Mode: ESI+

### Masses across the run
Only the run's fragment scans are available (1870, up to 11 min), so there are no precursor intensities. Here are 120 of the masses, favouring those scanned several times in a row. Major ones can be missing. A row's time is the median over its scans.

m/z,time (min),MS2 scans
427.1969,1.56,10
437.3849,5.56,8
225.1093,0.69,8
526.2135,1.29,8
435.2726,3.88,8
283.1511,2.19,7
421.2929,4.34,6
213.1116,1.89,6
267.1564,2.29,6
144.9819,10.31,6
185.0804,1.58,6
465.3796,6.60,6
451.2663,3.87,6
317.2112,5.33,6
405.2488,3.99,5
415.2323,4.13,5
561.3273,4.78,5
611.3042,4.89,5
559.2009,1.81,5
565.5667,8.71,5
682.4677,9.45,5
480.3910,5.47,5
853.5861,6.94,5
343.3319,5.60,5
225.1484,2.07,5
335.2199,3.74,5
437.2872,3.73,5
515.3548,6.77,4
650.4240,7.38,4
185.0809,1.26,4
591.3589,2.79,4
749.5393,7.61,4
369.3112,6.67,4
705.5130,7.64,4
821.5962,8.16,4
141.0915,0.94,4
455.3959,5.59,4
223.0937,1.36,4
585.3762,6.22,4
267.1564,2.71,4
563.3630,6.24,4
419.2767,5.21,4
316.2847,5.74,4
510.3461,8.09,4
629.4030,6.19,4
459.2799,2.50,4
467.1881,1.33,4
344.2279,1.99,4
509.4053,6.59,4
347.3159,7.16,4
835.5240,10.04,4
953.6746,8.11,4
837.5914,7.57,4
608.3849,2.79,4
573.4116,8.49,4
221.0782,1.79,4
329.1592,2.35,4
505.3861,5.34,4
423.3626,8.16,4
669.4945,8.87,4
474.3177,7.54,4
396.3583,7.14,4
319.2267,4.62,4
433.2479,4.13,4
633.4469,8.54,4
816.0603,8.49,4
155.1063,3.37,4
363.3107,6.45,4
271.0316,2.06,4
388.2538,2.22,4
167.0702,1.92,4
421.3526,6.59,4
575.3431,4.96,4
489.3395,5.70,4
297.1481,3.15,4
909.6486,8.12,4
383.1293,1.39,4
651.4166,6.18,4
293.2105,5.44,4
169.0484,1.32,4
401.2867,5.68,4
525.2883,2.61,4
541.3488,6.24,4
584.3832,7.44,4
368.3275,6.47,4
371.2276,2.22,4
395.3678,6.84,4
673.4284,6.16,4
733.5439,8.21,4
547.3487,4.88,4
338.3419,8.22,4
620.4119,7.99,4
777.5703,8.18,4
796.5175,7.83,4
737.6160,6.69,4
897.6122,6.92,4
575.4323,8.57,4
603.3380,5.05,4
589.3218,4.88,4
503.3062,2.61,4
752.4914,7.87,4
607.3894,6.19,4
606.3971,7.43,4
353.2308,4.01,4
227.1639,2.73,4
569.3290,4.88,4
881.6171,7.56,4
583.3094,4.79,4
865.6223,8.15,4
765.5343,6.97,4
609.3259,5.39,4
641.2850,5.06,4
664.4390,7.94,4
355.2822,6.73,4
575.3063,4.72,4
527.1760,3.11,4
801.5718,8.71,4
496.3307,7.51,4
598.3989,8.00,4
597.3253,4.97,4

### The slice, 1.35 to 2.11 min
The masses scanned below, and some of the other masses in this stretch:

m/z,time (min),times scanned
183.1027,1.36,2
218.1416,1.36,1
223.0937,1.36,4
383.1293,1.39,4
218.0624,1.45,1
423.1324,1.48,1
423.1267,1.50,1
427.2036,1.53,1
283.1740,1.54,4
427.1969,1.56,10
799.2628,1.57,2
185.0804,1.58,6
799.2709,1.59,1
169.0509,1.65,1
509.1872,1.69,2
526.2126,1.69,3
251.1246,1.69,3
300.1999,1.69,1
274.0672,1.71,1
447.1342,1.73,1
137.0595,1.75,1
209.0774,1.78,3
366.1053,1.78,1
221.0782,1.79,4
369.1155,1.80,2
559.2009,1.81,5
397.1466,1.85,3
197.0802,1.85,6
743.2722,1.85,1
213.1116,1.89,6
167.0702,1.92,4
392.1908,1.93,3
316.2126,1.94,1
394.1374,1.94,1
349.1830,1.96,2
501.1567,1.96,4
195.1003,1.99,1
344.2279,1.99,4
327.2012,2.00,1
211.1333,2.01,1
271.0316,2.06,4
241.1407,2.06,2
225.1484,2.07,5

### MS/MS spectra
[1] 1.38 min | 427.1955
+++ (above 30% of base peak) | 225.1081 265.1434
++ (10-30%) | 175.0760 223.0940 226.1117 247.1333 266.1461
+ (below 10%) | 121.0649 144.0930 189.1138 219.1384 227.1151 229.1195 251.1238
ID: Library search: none. No formula scored well. Precursor loses C6H10O5 to 265.1434. Low-mass fragments fit 121.0649 C8H9O+.

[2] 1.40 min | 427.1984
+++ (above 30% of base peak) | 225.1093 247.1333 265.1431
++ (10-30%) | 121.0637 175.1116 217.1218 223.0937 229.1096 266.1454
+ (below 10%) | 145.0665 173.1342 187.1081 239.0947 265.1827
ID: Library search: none. No formula scored well. Precursor loses C6H12O6 to 247.1333.

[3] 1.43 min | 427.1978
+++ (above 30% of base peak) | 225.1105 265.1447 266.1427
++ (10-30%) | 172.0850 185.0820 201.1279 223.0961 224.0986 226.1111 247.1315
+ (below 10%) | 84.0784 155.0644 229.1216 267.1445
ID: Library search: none. No formula scored well. Precursor loses C6H10O5 to 265.1447.

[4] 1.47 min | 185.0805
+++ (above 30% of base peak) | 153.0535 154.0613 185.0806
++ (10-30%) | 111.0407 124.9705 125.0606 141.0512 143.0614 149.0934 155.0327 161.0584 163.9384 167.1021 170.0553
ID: Tentatively 3,4,5-Trimethoxyphenol, COc1cc(O)cc(OC)c1OC (C9H12O4, [M+H]+).

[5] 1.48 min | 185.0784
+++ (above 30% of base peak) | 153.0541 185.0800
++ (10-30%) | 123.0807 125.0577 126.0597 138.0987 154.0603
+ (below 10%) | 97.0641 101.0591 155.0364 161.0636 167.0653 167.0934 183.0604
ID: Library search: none. No formula scored well. Precursor loses C2H4O2 to 125.0577.

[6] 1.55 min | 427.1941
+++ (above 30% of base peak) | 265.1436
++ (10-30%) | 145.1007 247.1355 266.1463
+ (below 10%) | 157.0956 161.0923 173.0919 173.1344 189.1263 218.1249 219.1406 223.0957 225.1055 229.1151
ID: Tentative composition C21H31O9+. A better scan would help confirm this.
Assigned peaks:
- 145.1007 C11H13+
- 189.1263 C13H17O+
- 223.0957 C12H15O4+
- 265.1436 C15H21O4+

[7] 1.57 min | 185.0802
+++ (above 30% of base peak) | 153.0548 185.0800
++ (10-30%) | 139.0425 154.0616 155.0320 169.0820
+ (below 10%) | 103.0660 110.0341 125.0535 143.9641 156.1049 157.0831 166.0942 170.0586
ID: Tentatively 3,4,5-Trimethoxyphenol, COc1cc(O)cc(OC)c1OC (C9H12O4, [M+H]+).
Assigned peaks:
- 153.0548 C8H9O3+ (loss of CH4O)
- 154.0616 C8H10O3+•
- 185.0800 precursor
Ranked candidates for C9H12O4 [M+H]+:
- 3,4,5-Trimethoxyphenol, COc1cc(O)cc(OC)c1OC (58%)
- 2,4,5-trimethoxyphenol, COc1cc(OC)c(OC)cc1O (7%)
- other (35%)

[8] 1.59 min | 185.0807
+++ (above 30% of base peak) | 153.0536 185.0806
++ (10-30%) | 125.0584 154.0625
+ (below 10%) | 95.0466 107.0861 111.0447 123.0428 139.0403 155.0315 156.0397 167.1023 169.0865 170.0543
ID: [M+H]+ of C9H12O4; probably 3,4,5-Trimethoxyphenol, COc1cc(O)cc(OC)c1OC or a near isomer.
Assigned peaks:
- 107.0861 C8H11+ (loss of CH2O4)
- 111.0447 C6H7O2+ (loss of C3H6O2)
- 153.0536 C8H9O3+ (loss of CH4O)
- 154.0625 C8H10O3+•
- 185.0806 precursor
Ranked candidates for C9H12O4 [M+H]+:
- 3,4,5-Trimethoxyphenol, COc1cc(O)cc(OC)c1OC (32%)
- 2,4,5-trimethoxyphenol, COc1cc(OC)c(OC)cc1O (15%)
- 2,3,5-trimethoxyphenol, COc1cc(O)c(OC)c(OC)c1 (4%)
- 2,4,6-Trimethoxyphenol, COc1cc(OC)c(O)c(OC)c1 (4%)
- other (45%)

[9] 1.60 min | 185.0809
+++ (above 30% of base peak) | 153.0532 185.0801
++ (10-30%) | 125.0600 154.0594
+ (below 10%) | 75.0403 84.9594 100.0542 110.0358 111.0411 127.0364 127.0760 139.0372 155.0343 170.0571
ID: Ion formula C9H13O4+; adduct and structure open. A better scan would help confirm this.

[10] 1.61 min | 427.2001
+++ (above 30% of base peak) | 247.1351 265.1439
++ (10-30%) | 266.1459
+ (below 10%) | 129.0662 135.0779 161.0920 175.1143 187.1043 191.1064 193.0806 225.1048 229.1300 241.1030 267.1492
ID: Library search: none. No formula scored well. Precursor loses C6H12O6 to 247.1351. Low-mass fragments fit 161.0920 C6H13N2O3+.

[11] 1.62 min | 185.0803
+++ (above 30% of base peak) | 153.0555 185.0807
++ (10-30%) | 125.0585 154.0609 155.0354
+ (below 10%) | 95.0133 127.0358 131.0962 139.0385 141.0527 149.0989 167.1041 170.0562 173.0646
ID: Ion C9H13O4+, likely [M+H]+ of C9H12O4; structure open.

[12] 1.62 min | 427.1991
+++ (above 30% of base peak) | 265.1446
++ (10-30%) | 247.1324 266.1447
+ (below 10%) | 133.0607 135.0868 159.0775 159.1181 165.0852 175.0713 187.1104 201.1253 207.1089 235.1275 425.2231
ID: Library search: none. No formula scored well. Precursor loses C6H10O5 to 265.1446.

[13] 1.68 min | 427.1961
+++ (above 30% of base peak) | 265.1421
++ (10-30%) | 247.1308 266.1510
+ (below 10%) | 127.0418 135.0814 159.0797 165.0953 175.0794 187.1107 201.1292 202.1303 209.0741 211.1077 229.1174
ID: Ion C21H31O9+, likely [M+H]+ of C21H30O9; structure open. A better scan would help confirm this.
Assigned peaks:
- 187.1107 C13H15O+
- 265.1421 C15H21O4+
- 266.1510 C15H22O4+•

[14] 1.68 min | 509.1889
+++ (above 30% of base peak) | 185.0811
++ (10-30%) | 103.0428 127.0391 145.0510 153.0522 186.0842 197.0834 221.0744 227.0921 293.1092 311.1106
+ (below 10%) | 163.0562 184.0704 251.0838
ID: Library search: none. No formula scored well. Low-mass fragments fit 127.0391 C6H7O3+.

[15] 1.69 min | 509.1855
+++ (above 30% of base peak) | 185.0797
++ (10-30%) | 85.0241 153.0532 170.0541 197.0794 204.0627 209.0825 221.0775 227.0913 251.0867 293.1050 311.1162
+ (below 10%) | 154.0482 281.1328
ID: Ion formula C21H33O14+; adduct and structure open. This ion alone may not settle the call.
Assigned peaks:
- 185.0797 C9H13O4+
- 227.0913 C11H15O5+

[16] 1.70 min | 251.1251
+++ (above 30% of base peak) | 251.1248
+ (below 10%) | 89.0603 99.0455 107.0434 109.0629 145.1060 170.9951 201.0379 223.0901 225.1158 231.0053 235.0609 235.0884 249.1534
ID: Ion formula C12H20NaO4+; adduct and structure open. A better scan would help confirm this.

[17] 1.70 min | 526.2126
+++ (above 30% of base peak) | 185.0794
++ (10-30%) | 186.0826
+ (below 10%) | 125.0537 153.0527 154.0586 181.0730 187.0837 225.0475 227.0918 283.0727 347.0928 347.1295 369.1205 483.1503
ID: Ion formula C21H36NO14+; adduct and structure open. A better scan would help confirm this.

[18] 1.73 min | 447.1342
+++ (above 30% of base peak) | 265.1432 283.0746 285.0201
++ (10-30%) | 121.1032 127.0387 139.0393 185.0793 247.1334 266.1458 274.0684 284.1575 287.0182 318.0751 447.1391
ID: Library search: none. No formula scored well. Low-mass fragments fit 139.0393 C7H7O3+, 127.0387 C6H7O3+.

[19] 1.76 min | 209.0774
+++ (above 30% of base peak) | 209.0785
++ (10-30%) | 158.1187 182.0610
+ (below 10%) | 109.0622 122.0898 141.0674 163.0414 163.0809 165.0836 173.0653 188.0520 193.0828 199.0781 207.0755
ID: Tentative composition C9H14NaO4+. A better scan would help confirm this.

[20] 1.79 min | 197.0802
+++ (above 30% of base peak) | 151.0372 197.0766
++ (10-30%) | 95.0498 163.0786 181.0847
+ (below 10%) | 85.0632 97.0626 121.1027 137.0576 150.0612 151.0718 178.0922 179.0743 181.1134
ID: Ion C10H13O4+, likely [M+H]+ of C10H12O4; structure open. Some main peaks are unassigned, so the spectrum may be mixed.

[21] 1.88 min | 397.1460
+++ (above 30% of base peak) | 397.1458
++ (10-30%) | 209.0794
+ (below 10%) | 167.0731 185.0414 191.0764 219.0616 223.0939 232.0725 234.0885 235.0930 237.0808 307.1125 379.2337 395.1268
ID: Tentative composition C17H26NaO9+. A better scan would help confirm this.

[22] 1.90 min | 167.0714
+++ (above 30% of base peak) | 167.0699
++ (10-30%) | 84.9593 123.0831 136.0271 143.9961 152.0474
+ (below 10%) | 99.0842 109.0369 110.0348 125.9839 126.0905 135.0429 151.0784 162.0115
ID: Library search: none. No formula scored well.

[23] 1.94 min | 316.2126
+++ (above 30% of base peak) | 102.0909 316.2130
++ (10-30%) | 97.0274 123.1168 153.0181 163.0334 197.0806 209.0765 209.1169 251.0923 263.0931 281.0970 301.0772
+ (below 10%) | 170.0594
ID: Tentative composition C16H30NO5+. A better scan would help confirm this.

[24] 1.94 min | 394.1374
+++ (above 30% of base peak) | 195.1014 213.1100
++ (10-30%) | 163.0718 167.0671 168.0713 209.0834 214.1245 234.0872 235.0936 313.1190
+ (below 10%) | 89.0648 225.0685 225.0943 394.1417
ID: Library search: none. No formula scored well.

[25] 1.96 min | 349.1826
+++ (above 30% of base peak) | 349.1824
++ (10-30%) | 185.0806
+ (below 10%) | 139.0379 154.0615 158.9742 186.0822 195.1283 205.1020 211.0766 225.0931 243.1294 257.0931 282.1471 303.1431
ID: Tentatively heptaethylene glycol, OCCOCCOCCOCCOCCOCCOCCO (C14H30O8, [M+Na]+). This ion alone may not settle the call.
Assigned peaks:
- 139.0379 C7H7O3+
- 154.0615 C8H10O3+•
- 185.0806 C9H13O4+

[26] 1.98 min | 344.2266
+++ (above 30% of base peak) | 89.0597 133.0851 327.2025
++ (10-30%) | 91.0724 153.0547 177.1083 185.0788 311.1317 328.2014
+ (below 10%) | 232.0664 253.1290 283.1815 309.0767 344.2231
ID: Comes out with scan 25, and the two masses fit one molecule, C14H30O8, as [M+Na]+ there and [M+NH4]+ here. The ion is then C14H34NO8+.

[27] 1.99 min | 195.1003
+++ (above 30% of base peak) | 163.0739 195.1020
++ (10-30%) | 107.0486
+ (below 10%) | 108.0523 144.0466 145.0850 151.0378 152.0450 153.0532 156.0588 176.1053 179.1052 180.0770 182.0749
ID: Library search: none. No formula scored well. Precursor loses CH4O to 163.0739. Low-mass fragments fit 152.0450 C6H6N3O2+.

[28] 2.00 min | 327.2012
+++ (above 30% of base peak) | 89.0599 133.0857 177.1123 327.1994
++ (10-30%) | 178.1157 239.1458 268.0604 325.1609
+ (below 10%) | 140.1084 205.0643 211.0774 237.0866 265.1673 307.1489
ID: Elutes with scan 25, and the two masses fit one molecule, C14H30O8, as [M+Na]+ there and [M+H]+ here. Likely heptaethylene glycol, OCCOCCOCCOCCOCCOCCOCCO (C14H30O8, [M+H]+). Likely class: Organooxygen compounds.
Assigned peaks:
- 89.0599 C4H9O2+
- 133.0857 C6H13O3+
- 177.1123 C8H17O4+
- 327.1994 precursor
Ranked candidates for C14H30O8 [M+H]+:
- heptaethylene glycol, OCCOCCOCCOCCOCCOCCOCCO (78%)
- other (22%)

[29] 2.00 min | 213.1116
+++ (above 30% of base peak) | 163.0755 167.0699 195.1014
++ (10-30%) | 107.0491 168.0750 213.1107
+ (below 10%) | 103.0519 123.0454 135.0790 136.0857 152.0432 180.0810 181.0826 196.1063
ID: Ion C11H17O4+, likely [M+H]+ of C11H16O4; structure open. A better scan would help confirm this.
Assigned peaks:
- 107.0491 C7H7O+
- 163.0755 C10H11O2+
- 167.0699 C9H11O3+ (loss of C2H6O)
- 195.1014 C11H15O3+ (loss of H2O)
- 213.1107 precursor
Ranked candidates for C11H16O4 [M+H]+:
- 4-(3-hydroxypropyl)-2,6-dimethoxyphenol, COc1cc(CCCO)cc(OC)c1O (18%)
- 6-(4-hydroxybutan-2-yl)-5-methoxy-4-methylpyran-2-one, COc1c(C)cc(=O)oc1C(C)CCO (4%)
- Xylapyrone C, COc1cc(CCCCCO)oc(=O)c1 (3%)
- other (75%)

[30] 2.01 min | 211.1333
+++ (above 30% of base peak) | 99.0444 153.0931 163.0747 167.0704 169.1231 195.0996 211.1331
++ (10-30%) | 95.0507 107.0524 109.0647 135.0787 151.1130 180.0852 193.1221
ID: Ion formula C12H19O3+; adduct and structure open. A better scan would help confirm this.
Assigned peaks:
- 99.0444 C5H7O2+
- 109.0647 C7H9O+
- 163.0747 C10H11O2+
- 167.0704 C9H11O3+ (loss of C3H8)
- 193.1221 C12H17O2+ (loss of H2O)
- 211.1331 precursor
Ranked candidates for C12H18O3 [M+H]+:
- 3-[(E)-oct-1-enyl]oxolane-2,5-dione, CCCCCCC=CC1CC(=O)OC1=O (11%)
- C=CC1=COC(C2COC(C)(C)O2)CC1 (4%)
- other (85%)

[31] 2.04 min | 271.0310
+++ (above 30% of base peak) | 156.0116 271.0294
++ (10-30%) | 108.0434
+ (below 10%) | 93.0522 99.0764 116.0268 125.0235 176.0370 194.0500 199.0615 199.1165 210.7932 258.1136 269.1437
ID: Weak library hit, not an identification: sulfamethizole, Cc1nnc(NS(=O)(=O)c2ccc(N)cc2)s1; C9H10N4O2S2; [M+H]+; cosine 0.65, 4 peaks. No formula scored well.

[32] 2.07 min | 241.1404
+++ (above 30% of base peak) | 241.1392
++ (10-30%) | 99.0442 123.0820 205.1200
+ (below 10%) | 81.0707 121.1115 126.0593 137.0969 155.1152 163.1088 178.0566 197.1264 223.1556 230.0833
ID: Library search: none. No formula scored well. Precursor loses 2 H2O to 205.1200.

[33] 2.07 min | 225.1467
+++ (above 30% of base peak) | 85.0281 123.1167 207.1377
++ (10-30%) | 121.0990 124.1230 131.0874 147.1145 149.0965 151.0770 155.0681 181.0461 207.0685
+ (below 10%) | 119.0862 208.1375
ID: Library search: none. No formula scored well. Low-mass fragments fit 149.0965 C10H13O+, 123.1167 C9H15+, 85.0281 C4H5O2+.

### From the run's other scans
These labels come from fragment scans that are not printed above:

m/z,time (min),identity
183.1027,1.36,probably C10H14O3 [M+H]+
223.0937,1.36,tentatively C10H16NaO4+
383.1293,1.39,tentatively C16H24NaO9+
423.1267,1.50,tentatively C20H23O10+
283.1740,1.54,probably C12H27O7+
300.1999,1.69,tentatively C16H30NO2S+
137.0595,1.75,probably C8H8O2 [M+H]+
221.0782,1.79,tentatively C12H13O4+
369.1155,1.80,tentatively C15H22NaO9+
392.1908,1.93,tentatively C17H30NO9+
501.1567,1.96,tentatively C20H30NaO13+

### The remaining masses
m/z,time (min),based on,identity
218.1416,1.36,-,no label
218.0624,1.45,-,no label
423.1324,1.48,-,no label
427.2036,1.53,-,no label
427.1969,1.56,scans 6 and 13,probably C21H30O9 [M+H]+
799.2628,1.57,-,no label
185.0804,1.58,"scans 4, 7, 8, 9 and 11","likely 3,4,5-Trimethoxyphenol or an isomer, C9H12O4 [M+H]+"
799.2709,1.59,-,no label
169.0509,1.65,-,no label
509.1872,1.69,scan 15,probably C21H33O14+
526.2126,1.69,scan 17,probably C21H36NO14+
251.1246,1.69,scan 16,probably C12H20NaO4+
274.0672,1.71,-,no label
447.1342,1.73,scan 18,no label
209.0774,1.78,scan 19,tentatively C9H14NaO4+
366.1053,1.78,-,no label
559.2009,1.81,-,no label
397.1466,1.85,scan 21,tentatively C17H26NaO9+
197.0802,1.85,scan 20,probably C10H12O4 [M+H]+ (the spectrum may be mixed)
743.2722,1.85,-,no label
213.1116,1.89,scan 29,probably C11H16O4 [M+H]+
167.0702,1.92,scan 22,no label
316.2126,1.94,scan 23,tentatively C16H30NO5+
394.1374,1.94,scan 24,no label
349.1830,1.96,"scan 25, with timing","probably [M+Na]+ of the molecule that gives 327.2012 (likely heptaethylene glycol), usually a lab contaminant"
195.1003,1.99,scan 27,no label
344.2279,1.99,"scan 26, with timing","probably [M+NH4]+ of the molecule that gives 327.2012 (likely heptaethylene glycol), usually a lab contaminant"
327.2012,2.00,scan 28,"likely heptaethylene glycol, C14H30O8 [M+H]+, usually a lab contaminant"
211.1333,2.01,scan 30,probably C12H19O3+
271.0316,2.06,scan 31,no label
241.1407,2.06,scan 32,no label
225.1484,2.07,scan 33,no label

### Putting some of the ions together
- At 2.00 min, 3 masses probably come from one molecule, likely heptaethylene glycol (C14H30O8), usually a lab contaminant: 327.2012 [M+H]+, 349.1830 [M+Na]+ and 344.2279 [M+NH4]+.